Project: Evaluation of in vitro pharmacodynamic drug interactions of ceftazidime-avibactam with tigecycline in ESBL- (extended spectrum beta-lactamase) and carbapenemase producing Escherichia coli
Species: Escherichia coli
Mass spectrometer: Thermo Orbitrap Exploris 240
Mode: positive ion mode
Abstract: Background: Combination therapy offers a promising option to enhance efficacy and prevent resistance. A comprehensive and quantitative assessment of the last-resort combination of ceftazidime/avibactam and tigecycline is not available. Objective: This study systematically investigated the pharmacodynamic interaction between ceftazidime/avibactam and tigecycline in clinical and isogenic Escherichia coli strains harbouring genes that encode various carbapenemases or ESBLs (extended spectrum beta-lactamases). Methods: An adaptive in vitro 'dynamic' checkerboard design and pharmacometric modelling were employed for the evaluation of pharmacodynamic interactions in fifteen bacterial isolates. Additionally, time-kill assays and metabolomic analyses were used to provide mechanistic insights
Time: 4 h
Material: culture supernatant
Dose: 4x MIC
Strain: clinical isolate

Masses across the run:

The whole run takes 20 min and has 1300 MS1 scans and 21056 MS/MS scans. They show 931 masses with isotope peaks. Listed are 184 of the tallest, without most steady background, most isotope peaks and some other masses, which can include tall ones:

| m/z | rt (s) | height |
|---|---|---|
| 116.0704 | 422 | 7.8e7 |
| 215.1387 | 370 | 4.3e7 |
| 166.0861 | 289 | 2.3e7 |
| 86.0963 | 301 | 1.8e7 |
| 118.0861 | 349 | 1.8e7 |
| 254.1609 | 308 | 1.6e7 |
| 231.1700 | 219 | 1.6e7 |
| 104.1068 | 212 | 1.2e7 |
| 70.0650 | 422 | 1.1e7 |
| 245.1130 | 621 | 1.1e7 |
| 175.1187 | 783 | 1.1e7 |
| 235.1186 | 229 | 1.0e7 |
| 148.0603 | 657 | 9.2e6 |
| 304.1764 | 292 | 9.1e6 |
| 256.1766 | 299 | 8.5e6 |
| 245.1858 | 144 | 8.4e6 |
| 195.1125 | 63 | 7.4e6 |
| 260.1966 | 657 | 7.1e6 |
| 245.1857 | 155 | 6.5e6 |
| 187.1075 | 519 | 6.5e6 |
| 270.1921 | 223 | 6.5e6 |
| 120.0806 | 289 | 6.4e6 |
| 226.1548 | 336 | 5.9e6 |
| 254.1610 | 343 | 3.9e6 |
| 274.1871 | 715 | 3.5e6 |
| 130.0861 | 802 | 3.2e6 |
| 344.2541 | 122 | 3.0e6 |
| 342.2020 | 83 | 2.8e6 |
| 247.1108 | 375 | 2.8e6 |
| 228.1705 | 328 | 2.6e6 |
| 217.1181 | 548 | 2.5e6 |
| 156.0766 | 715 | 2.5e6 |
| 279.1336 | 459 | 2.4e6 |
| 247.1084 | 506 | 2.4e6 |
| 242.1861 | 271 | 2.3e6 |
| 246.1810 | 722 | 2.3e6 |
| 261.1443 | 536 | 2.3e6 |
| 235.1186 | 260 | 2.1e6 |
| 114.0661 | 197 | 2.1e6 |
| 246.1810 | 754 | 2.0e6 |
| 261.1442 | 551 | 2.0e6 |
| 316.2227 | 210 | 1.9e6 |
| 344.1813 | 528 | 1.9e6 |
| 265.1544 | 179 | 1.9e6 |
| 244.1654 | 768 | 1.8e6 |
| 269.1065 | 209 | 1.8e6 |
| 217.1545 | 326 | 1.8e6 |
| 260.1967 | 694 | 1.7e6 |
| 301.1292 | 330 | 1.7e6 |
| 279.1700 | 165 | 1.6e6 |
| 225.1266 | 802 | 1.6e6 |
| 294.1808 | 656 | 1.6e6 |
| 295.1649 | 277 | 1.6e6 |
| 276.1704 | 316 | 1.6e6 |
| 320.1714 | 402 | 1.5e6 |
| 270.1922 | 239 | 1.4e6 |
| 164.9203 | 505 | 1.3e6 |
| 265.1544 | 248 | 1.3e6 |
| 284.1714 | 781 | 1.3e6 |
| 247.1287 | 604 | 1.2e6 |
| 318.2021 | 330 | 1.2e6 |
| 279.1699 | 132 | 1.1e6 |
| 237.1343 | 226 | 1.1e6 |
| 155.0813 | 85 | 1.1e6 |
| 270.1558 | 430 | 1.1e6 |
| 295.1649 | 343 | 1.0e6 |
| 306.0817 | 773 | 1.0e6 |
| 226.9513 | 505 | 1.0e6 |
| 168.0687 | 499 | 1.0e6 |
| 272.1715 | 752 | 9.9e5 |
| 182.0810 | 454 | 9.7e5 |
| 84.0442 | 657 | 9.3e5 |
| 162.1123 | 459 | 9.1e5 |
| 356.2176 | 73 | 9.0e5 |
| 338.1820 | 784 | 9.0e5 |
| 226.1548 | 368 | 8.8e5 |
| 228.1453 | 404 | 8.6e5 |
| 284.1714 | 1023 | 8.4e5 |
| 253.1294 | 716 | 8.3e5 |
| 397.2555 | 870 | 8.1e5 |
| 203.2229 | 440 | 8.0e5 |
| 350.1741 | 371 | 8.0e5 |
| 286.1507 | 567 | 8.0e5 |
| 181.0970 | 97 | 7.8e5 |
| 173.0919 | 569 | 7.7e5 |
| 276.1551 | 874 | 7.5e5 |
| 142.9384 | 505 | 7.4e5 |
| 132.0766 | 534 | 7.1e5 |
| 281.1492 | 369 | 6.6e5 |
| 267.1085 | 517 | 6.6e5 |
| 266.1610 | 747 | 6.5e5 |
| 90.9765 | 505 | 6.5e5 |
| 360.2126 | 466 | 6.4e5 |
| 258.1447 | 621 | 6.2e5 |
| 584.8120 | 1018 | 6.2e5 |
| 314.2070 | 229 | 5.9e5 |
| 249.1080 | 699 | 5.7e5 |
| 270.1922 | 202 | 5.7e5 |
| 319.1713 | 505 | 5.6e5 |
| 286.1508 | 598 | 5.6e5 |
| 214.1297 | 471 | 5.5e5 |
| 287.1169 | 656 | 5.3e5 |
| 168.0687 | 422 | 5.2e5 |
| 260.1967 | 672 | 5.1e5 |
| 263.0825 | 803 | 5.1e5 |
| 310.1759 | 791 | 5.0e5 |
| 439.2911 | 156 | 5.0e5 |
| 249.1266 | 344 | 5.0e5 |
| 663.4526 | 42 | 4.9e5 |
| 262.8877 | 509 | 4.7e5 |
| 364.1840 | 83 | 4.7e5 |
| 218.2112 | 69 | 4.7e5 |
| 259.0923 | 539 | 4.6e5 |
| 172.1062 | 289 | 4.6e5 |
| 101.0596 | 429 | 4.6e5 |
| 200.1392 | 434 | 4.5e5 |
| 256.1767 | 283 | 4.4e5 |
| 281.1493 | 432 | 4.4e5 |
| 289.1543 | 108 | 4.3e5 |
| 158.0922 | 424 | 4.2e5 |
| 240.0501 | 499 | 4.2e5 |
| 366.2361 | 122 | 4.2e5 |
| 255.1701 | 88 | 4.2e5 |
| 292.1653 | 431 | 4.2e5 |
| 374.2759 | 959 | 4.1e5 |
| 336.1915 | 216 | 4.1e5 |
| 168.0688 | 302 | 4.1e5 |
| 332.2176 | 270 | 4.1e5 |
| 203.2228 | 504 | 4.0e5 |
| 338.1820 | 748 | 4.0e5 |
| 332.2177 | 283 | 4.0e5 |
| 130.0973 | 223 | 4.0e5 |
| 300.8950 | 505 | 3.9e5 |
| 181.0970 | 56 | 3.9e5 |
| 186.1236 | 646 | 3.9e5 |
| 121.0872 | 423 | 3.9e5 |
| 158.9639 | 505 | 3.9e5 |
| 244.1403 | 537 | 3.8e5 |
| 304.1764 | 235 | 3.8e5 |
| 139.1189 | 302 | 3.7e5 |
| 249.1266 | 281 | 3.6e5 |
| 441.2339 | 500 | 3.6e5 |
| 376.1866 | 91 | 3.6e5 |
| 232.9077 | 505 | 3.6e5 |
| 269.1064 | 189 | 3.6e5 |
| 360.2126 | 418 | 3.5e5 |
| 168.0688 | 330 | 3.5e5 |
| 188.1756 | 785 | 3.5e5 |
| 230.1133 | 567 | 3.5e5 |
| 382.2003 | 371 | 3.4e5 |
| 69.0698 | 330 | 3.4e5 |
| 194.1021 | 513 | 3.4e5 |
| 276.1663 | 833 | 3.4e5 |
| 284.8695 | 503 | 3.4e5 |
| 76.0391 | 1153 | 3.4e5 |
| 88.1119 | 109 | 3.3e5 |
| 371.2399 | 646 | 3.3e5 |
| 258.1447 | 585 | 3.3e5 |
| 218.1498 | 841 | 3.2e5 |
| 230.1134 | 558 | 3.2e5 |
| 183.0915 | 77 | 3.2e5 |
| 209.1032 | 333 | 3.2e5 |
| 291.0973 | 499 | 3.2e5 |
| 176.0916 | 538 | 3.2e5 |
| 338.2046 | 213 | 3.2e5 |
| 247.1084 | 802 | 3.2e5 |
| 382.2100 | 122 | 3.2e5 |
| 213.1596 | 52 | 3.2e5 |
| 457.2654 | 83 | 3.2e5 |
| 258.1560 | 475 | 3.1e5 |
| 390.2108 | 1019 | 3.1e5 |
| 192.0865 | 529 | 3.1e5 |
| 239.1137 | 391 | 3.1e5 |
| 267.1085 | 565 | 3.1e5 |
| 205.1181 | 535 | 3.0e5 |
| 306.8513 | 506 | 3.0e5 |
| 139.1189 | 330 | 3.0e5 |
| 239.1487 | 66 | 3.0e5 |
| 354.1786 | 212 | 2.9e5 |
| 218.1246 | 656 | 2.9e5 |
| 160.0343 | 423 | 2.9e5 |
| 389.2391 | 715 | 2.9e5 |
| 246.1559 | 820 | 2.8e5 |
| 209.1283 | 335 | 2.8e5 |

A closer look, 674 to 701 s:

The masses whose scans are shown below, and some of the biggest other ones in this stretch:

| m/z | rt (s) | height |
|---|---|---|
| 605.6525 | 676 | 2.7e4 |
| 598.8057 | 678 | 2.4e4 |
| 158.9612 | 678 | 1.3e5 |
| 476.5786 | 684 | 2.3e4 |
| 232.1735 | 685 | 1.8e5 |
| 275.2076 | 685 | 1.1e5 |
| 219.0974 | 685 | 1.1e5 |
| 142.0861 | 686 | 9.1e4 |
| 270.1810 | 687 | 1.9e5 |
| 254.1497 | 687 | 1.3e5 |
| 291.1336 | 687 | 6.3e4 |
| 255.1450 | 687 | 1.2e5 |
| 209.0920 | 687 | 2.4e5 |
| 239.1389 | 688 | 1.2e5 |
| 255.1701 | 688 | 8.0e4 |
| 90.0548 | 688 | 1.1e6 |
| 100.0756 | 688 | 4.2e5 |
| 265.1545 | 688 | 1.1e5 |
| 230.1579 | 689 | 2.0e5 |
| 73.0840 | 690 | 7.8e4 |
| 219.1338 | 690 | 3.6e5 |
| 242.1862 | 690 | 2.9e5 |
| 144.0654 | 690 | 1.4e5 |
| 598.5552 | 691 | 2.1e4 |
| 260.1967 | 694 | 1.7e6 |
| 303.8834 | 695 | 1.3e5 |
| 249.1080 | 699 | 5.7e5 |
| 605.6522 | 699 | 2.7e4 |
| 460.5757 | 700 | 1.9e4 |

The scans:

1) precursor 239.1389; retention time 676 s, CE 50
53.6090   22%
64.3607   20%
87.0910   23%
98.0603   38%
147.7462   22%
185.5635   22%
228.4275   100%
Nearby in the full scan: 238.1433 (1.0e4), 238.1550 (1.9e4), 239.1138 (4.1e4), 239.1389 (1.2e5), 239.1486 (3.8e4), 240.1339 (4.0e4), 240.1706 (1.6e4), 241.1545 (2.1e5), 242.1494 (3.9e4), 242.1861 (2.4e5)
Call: Composition C12H19N2O3+; not identified further. This scan alone may not settle the call. Some main peaks are unassigned, so the spectrum may be mixed.

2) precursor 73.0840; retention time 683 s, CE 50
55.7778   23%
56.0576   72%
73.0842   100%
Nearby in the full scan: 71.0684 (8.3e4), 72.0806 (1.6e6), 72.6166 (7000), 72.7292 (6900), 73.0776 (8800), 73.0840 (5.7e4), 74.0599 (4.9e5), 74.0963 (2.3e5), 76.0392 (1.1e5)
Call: Composition C4H10N+; not identified further. What was isolated is the M+1 isotope of that ion.

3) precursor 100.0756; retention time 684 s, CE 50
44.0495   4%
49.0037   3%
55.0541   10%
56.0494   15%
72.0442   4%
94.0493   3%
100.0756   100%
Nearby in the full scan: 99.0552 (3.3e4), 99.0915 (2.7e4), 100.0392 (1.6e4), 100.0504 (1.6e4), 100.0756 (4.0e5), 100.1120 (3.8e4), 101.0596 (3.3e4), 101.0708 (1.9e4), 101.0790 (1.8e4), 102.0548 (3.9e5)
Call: Composition C5H10NO+; not identified further.
Possible structures for C5H11NO2 [M+H-H2O]+ (probability): 5-aminopentanoate, NCCCCC(=O)O: 0.15 | none of these: 0.85
Annotated peaks: 100.0756: precursor | 72.0442: C3H6NO+ (C2H4 lost) | 56.0494: C3H6N+ (C2H4O lost) | 55.0541: C4H7+ (CH3NO lost) | 44.0495: C2H6N+ (C3H4O lost)

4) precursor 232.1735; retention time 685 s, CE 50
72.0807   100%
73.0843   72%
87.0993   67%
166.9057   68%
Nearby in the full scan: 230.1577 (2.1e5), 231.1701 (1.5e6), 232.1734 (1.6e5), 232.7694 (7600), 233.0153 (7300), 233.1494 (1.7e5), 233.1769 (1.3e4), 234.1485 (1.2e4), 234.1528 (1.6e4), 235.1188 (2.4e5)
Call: Composition C11H23N2O3+; not identified further. What was isolated is the M+1 isotope of that ion.

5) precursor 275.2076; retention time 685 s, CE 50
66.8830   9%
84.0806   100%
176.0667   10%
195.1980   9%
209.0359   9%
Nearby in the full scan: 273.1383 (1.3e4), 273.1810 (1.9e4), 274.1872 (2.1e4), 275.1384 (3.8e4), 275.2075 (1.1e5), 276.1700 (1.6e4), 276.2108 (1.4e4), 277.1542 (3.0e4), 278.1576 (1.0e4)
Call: Likely formula C12H26N4O3 ([M+H]+, ion C12H27N4O3+). Likely class: Carboxylic acids and derivatives. This scan alone may not settle the call.
Annotated peaks: 84.0806: C5H10N+

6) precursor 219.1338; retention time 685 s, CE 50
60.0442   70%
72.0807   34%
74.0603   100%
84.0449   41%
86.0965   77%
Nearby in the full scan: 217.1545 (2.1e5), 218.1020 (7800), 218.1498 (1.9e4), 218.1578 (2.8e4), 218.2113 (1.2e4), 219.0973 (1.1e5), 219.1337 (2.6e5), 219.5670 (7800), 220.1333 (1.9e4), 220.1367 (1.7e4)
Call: Likely formula C9H18N2O4 ([M+H]+, ion C9H19N2O4+). Likely class: Carboxylic acids and derivatives.
Annotated peaks: 86.0965: C5H12N+ | 84.0449: C4H6NO+ | 74.0603: C3H8NO+ | 72.0807: C4H10N+ | 60.0442: C2H6NO+

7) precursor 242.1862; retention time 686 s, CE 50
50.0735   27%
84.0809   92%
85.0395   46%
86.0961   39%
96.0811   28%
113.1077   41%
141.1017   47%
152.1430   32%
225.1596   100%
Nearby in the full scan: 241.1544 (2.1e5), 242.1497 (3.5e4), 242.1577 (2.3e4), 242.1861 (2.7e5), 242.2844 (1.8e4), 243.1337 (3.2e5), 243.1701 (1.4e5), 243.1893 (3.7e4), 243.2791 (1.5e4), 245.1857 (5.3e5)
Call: Likely formula C12H23N3O2 ([M+H]+, ion C12H24N3O2+).
Possible structures for C12H23N3O2 [M+H]+ (probability): 3-(4-aminobutyl)-6-(2-methylpropyl)piperazine-2,5-dione, CC(C)CC1NC(=O)C(CCCCN)NC1=O: 0.34 | 3-(4-aminobutyl)-6-[(2S)-butan-2-yl]piperazine-2,5-dione, CCC(C)C1NC(=O)C(CCCCN)NC1=O (in silico): 0.12 | none of these: 0.54
Annotated peaks: 225.1596: C12H21N2O2+ (NH3 lost) | 152.1430: C10H18N+ (C2H6N2O2 lost) | 141.1017: C7H13N2O+ | 113.1077: C6H13N2+ | 96.0811: C6H10N+ | 86.0961: C5H12N+ | 85.0395: C3H5N2O+ | 84.0809: C5H10N+

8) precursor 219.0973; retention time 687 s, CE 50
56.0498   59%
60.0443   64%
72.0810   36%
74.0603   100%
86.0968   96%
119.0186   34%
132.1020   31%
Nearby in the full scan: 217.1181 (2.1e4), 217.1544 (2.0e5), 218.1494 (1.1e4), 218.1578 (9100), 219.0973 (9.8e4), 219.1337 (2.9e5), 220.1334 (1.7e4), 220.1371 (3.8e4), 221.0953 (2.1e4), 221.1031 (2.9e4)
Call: Likely formula C8H14N2O5 ([M+H]+, ion C8H15N2O5+). Likely class: Carboxylic acids and derivatives.
Annotated peaks: 132.1020: C6H14NO2+ (C2HNO3 lost) | 86.0968: C5H12N+ | 74.0603: C3H8NO+ | 72.0810: C4H10N+ | 60.0443: C2H6NO+ | 56.0498: C3H6N+

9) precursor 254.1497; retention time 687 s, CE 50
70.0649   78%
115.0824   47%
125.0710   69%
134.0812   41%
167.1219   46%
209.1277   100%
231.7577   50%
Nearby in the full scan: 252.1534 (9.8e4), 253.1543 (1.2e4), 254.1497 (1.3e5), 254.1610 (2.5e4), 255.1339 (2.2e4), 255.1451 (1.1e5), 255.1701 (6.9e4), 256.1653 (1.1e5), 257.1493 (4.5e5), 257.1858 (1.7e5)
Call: Composition C12H20N3O3+; not identified further. Likely class: Carboxylic acids and derivatives. This scan alone may not settle the call.
Annotated peaks: 209.1277: C11H17N2O2+ (CH3NO lost) | 134.0812: C5H12NO3+ | 125.0710: C6H9N2O+ | 70.0649: C4H8N+

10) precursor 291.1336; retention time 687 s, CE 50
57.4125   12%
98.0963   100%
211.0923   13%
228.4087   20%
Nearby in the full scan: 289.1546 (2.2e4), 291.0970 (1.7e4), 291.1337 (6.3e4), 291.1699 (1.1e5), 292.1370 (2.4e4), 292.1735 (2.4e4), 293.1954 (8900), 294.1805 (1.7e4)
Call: Likely formula C15H18N2O4 ([M+H]+, ion C15H19N2O4+). This scan alone may not settle the call. The spectrum may be mixed.
Annotated peaks: 98.0963: C6H12N+

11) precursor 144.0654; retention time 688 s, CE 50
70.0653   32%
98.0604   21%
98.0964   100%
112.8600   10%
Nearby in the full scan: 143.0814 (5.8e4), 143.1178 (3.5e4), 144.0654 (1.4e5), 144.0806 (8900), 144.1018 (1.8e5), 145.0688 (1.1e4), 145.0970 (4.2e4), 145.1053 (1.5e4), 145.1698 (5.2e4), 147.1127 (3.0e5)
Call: Composition C6H10NO3+; not identified further. Some main peaks are unassigned, so the spectrum may be mixed. The spectrum may be mixed.

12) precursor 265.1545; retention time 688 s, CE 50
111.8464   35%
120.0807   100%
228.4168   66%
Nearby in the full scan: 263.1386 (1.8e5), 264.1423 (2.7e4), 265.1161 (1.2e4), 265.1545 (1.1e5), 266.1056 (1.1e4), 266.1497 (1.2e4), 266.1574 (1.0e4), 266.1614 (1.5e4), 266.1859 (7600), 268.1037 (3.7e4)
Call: Composition C14H21N2O3+; not identified further. This scan alone may not settle the call. Some main peaks are unassigned, so the spectrum may be mixed.

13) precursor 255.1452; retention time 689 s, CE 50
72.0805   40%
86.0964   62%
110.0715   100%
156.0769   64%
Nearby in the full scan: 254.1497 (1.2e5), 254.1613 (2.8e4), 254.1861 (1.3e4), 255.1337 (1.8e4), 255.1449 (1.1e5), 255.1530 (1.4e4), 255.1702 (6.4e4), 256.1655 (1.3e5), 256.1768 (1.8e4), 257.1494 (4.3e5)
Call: Likely formula C11H18N4O3 ([M+H]+, ion C11H19N4O3+). Likely class: Carboxylic acids and derivatives.
Annotated peaks: 156.0769: C6H10N3O2+ (C5H9NO lost) | 110.0715: C5H8N3+ | 86.0964: C5H12N+ | 72.0805: C4H10N+

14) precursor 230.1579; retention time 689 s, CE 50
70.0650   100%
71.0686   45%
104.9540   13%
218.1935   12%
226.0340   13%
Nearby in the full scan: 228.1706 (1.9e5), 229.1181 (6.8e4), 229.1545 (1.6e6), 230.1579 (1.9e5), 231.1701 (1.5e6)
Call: Composition C11H21N2O3+; not identified further. What was isolated is the M+1 isotope of that ion.

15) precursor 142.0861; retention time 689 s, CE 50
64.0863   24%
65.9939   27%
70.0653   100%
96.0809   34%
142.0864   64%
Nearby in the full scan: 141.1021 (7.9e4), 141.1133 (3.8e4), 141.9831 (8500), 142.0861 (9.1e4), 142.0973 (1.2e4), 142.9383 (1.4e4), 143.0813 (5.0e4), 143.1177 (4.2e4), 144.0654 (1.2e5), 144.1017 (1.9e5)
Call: Likely formula C7H11NO2 ([M+H]+, ion C7H12NO2+).
Annotated peaks: 142.0864: precursor | 96.0809: C6H10N+ (CH2O2 lost) | 70.0653: C4H8N+ (C3H4O2 lost)

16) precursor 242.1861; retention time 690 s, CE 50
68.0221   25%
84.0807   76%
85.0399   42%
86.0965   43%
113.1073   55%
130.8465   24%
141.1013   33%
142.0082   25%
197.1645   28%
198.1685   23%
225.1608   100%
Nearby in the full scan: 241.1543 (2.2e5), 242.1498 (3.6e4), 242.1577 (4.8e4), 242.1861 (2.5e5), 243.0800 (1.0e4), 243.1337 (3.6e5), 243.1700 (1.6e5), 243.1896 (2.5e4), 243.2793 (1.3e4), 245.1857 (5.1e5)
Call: Composition C12H24N3O2+; not identified further. Likely class: Carboxylic acids and derivatives. This scan alone may not settle the call.
Possible structures (probability): isoleucyl-lysine, CCC(C)C(N)C(=O)NC(CCCCN)C(=O)O as [M+H-H2O]+: 0.08 | 3-(4-aminobutyl)-6-(2-methylpropyl)piperazine-2,5-dione, CC(C)CC1NC(=O)C(CCCCN)NC1=O as [M+H]+: 0.07 | none of these: 0.85
Annotated peaks: 197.1645: C11H21N2O+ (CH3NO lost) | 141.1013: C7H13N2O+ | 113.1073: C6H13N2+ | 86.0965: C5H12N+ | 85.0399: C3H5N2O+ | 84.0807: C5H10N+

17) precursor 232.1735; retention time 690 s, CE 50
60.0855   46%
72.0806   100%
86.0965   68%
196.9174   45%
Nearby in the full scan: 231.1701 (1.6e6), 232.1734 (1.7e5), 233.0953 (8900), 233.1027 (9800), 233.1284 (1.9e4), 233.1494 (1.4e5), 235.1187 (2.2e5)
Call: Tentatively ValylIsoleucine, CCC(C)C(NC(=O)C(N)C(C)C)C(=O)O or a related isomer (C11H22N2O3, [M+H]+). Likely class: Carboxylic acids and derivatives. What was isolated is the M+1 isotope of that ion.

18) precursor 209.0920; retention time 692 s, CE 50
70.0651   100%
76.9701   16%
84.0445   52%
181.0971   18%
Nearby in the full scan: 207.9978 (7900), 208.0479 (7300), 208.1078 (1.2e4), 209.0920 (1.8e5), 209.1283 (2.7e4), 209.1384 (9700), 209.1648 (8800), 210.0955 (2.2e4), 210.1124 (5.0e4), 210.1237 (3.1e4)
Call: Composition C10H13N2O3+; not identified further. Likely class: Carboxylic acids and derivatives.
Possible structures (probability): 1,7-diazatricyclo[7.3.0.03,7]dodecane-2,6,8-trione, O=C1C2CCC(=O)N2C(=O)C2CCCN12 as [M+H]+: 0.21 | Cyclo(Pro-Glu), O=C(O)CCC1NC(=O)C2CCCN2C1=O as [M+H-H2O]+: 0.10 | PyroGlu-Pro, O=C1CCC(C(=O)N2CCCC2C(=O)O)N1 as [M+H-H2O]+: 0.06 | none of these: 0.63
Annotated peaks: 181.0971: C9H13N2O2+ (CO lost) | 84.0445: C4H6NO+ | 70.0651: C4H8N+

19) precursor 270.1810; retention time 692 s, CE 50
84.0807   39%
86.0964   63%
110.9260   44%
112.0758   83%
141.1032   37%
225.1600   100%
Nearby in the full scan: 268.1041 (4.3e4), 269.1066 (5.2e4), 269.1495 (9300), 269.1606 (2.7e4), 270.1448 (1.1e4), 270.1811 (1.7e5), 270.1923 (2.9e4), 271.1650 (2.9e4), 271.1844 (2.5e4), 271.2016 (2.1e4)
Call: Composition C13H24N3O3+; not identified further. Likely class: Carboxylic acids and derivatives. This scan alone may not settle the call.
Annotated peaks: 225.1600: C12H21N2O2+ (CH3NO lost) | 112.0758: C6H10NO+ | 86.0964: C5H12N+ | 84.0807: C5H10N+

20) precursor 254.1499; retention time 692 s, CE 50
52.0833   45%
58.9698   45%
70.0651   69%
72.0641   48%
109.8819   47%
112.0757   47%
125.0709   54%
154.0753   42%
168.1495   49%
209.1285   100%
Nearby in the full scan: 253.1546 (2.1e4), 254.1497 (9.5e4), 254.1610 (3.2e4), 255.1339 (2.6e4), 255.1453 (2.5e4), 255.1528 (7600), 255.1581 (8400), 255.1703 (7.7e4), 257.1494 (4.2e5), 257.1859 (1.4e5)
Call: Composition C12H20N3O3+; not identified further. Likely class: Carboxylic acids and derivatives. This scan alone may not settle the call.
Annotated peaks: 209.1285: C11H17N2O2+ (CH3NO lost) | 168.1495: C9H18N3+ (C3H2O3 lost) | 125.0709: C6H9N2O+ | 112.0757: C6H10NO+ | 70.0651: C4H8N+

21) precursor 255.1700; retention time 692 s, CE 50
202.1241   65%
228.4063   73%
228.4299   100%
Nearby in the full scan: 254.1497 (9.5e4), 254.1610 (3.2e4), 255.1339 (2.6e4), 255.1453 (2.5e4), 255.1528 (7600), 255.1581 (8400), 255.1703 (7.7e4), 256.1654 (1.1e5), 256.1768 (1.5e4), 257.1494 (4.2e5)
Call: Best ion formula, uncertain: C13H23N2O3+. This scan alone may not settle the call. Some main peaks are unassigned, so the spectrum may be mixed.

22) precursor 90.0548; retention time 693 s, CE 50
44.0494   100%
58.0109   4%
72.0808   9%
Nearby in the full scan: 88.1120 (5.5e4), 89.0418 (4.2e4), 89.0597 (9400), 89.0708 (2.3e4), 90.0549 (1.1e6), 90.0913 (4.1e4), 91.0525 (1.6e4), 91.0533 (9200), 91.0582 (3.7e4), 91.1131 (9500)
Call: Composition C3H8NO2+; not identified further.
Possible structures for C3H7NO2 [M+H]+ (probability): Alanine, CC(N)C(=O)O: 0.26 | beta-Alanine, NCCC(=O)O: 0.03 | Sarcosine, CNCC(=O)O: 0.03 | none of these: 0.68
Annotated peaks: 44.0494: C2H6N+ (CH2O2 lost)

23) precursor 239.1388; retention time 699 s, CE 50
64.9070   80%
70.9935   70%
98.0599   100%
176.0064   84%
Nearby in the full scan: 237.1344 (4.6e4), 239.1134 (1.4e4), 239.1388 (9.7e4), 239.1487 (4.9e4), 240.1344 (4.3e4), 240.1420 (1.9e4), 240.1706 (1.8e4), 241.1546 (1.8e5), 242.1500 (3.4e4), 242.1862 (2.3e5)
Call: Best ion formula, uncertain: C12H19N2O3+. Some main peaks are unassigned, so the spectrum may be mixed.

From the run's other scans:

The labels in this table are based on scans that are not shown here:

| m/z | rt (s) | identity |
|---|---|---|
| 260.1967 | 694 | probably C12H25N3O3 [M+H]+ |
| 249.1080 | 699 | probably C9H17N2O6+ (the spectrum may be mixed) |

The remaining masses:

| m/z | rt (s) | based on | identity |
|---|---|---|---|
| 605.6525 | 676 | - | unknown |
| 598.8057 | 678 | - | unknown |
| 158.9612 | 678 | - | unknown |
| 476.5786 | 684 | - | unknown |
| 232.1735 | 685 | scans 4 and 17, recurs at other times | perhaps an isotope peak of C11H23N2O3+ (perhaps background, or a peak's tail) |
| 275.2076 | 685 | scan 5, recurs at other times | probably C12H26N4O3 [M+H]+ (perhaps background, or a peak's tail) |
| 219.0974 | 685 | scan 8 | probably C8H14N2O5 [M+H]+ |
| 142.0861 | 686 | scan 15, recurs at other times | probably C7H11NO2 [M+H]+ (perhaps background, or a peak's tail) |
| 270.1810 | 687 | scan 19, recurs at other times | probably C13H24N3O3+ (perhaps background, or a peak's tail) |
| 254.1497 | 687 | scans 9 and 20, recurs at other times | probably C12H20N3O3+ (perhaps background, or a peak's tail) |
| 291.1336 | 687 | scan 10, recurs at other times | probably C15H18N2O4 [M+H]+ (the spectrum may be mixed) (perhaps background, or a peak's tail) |
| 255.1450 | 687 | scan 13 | probably C11H18N4O3 [M+H]+ |
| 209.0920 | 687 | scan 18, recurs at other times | C10H13N2O3+ (perhaps background, or a peak's tail) |
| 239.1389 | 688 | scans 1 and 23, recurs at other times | probably C12H19N2O3+ (the spectrum may be mixed) (perhaps background, or a peak's tail) |
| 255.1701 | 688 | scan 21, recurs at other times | tentatively C13H23N2O3+ (the spectrum may be mixed) (perhaps background, or a peak's tail) |
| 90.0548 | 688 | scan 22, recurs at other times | C3H8NO2+ (perhaps background, or a peak's tail) |
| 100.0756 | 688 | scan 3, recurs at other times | C5H10NO+ (perhaps background, or a peak's tail) |
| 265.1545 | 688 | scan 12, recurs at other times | probably C14H21N2O3+ (the spectrum may be mixed) (perhaps background, or a peak's tail) |
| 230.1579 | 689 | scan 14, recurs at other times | perhaps an isotope peak of C11H21N2O3+ (perhaps background, or a peak's tail) |
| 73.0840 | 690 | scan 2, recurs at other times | perhaps an isotope peak of C4H10N+ (perhaps background, or a peak's tail) |
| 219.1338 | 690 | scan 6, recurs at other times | probably C9H18N2O4 [M+H]+ (perhaps background, or a peak's tail) |
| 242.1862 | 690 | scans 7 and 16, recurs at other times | probably C12H23N3O2 [M+H]+ (perhaps background, or a peak's tail) |
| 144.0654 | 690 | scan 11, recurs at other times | probably C6H10NO3+ (the spectrum may be mixed) (perhaps background, or a peak's tail) |
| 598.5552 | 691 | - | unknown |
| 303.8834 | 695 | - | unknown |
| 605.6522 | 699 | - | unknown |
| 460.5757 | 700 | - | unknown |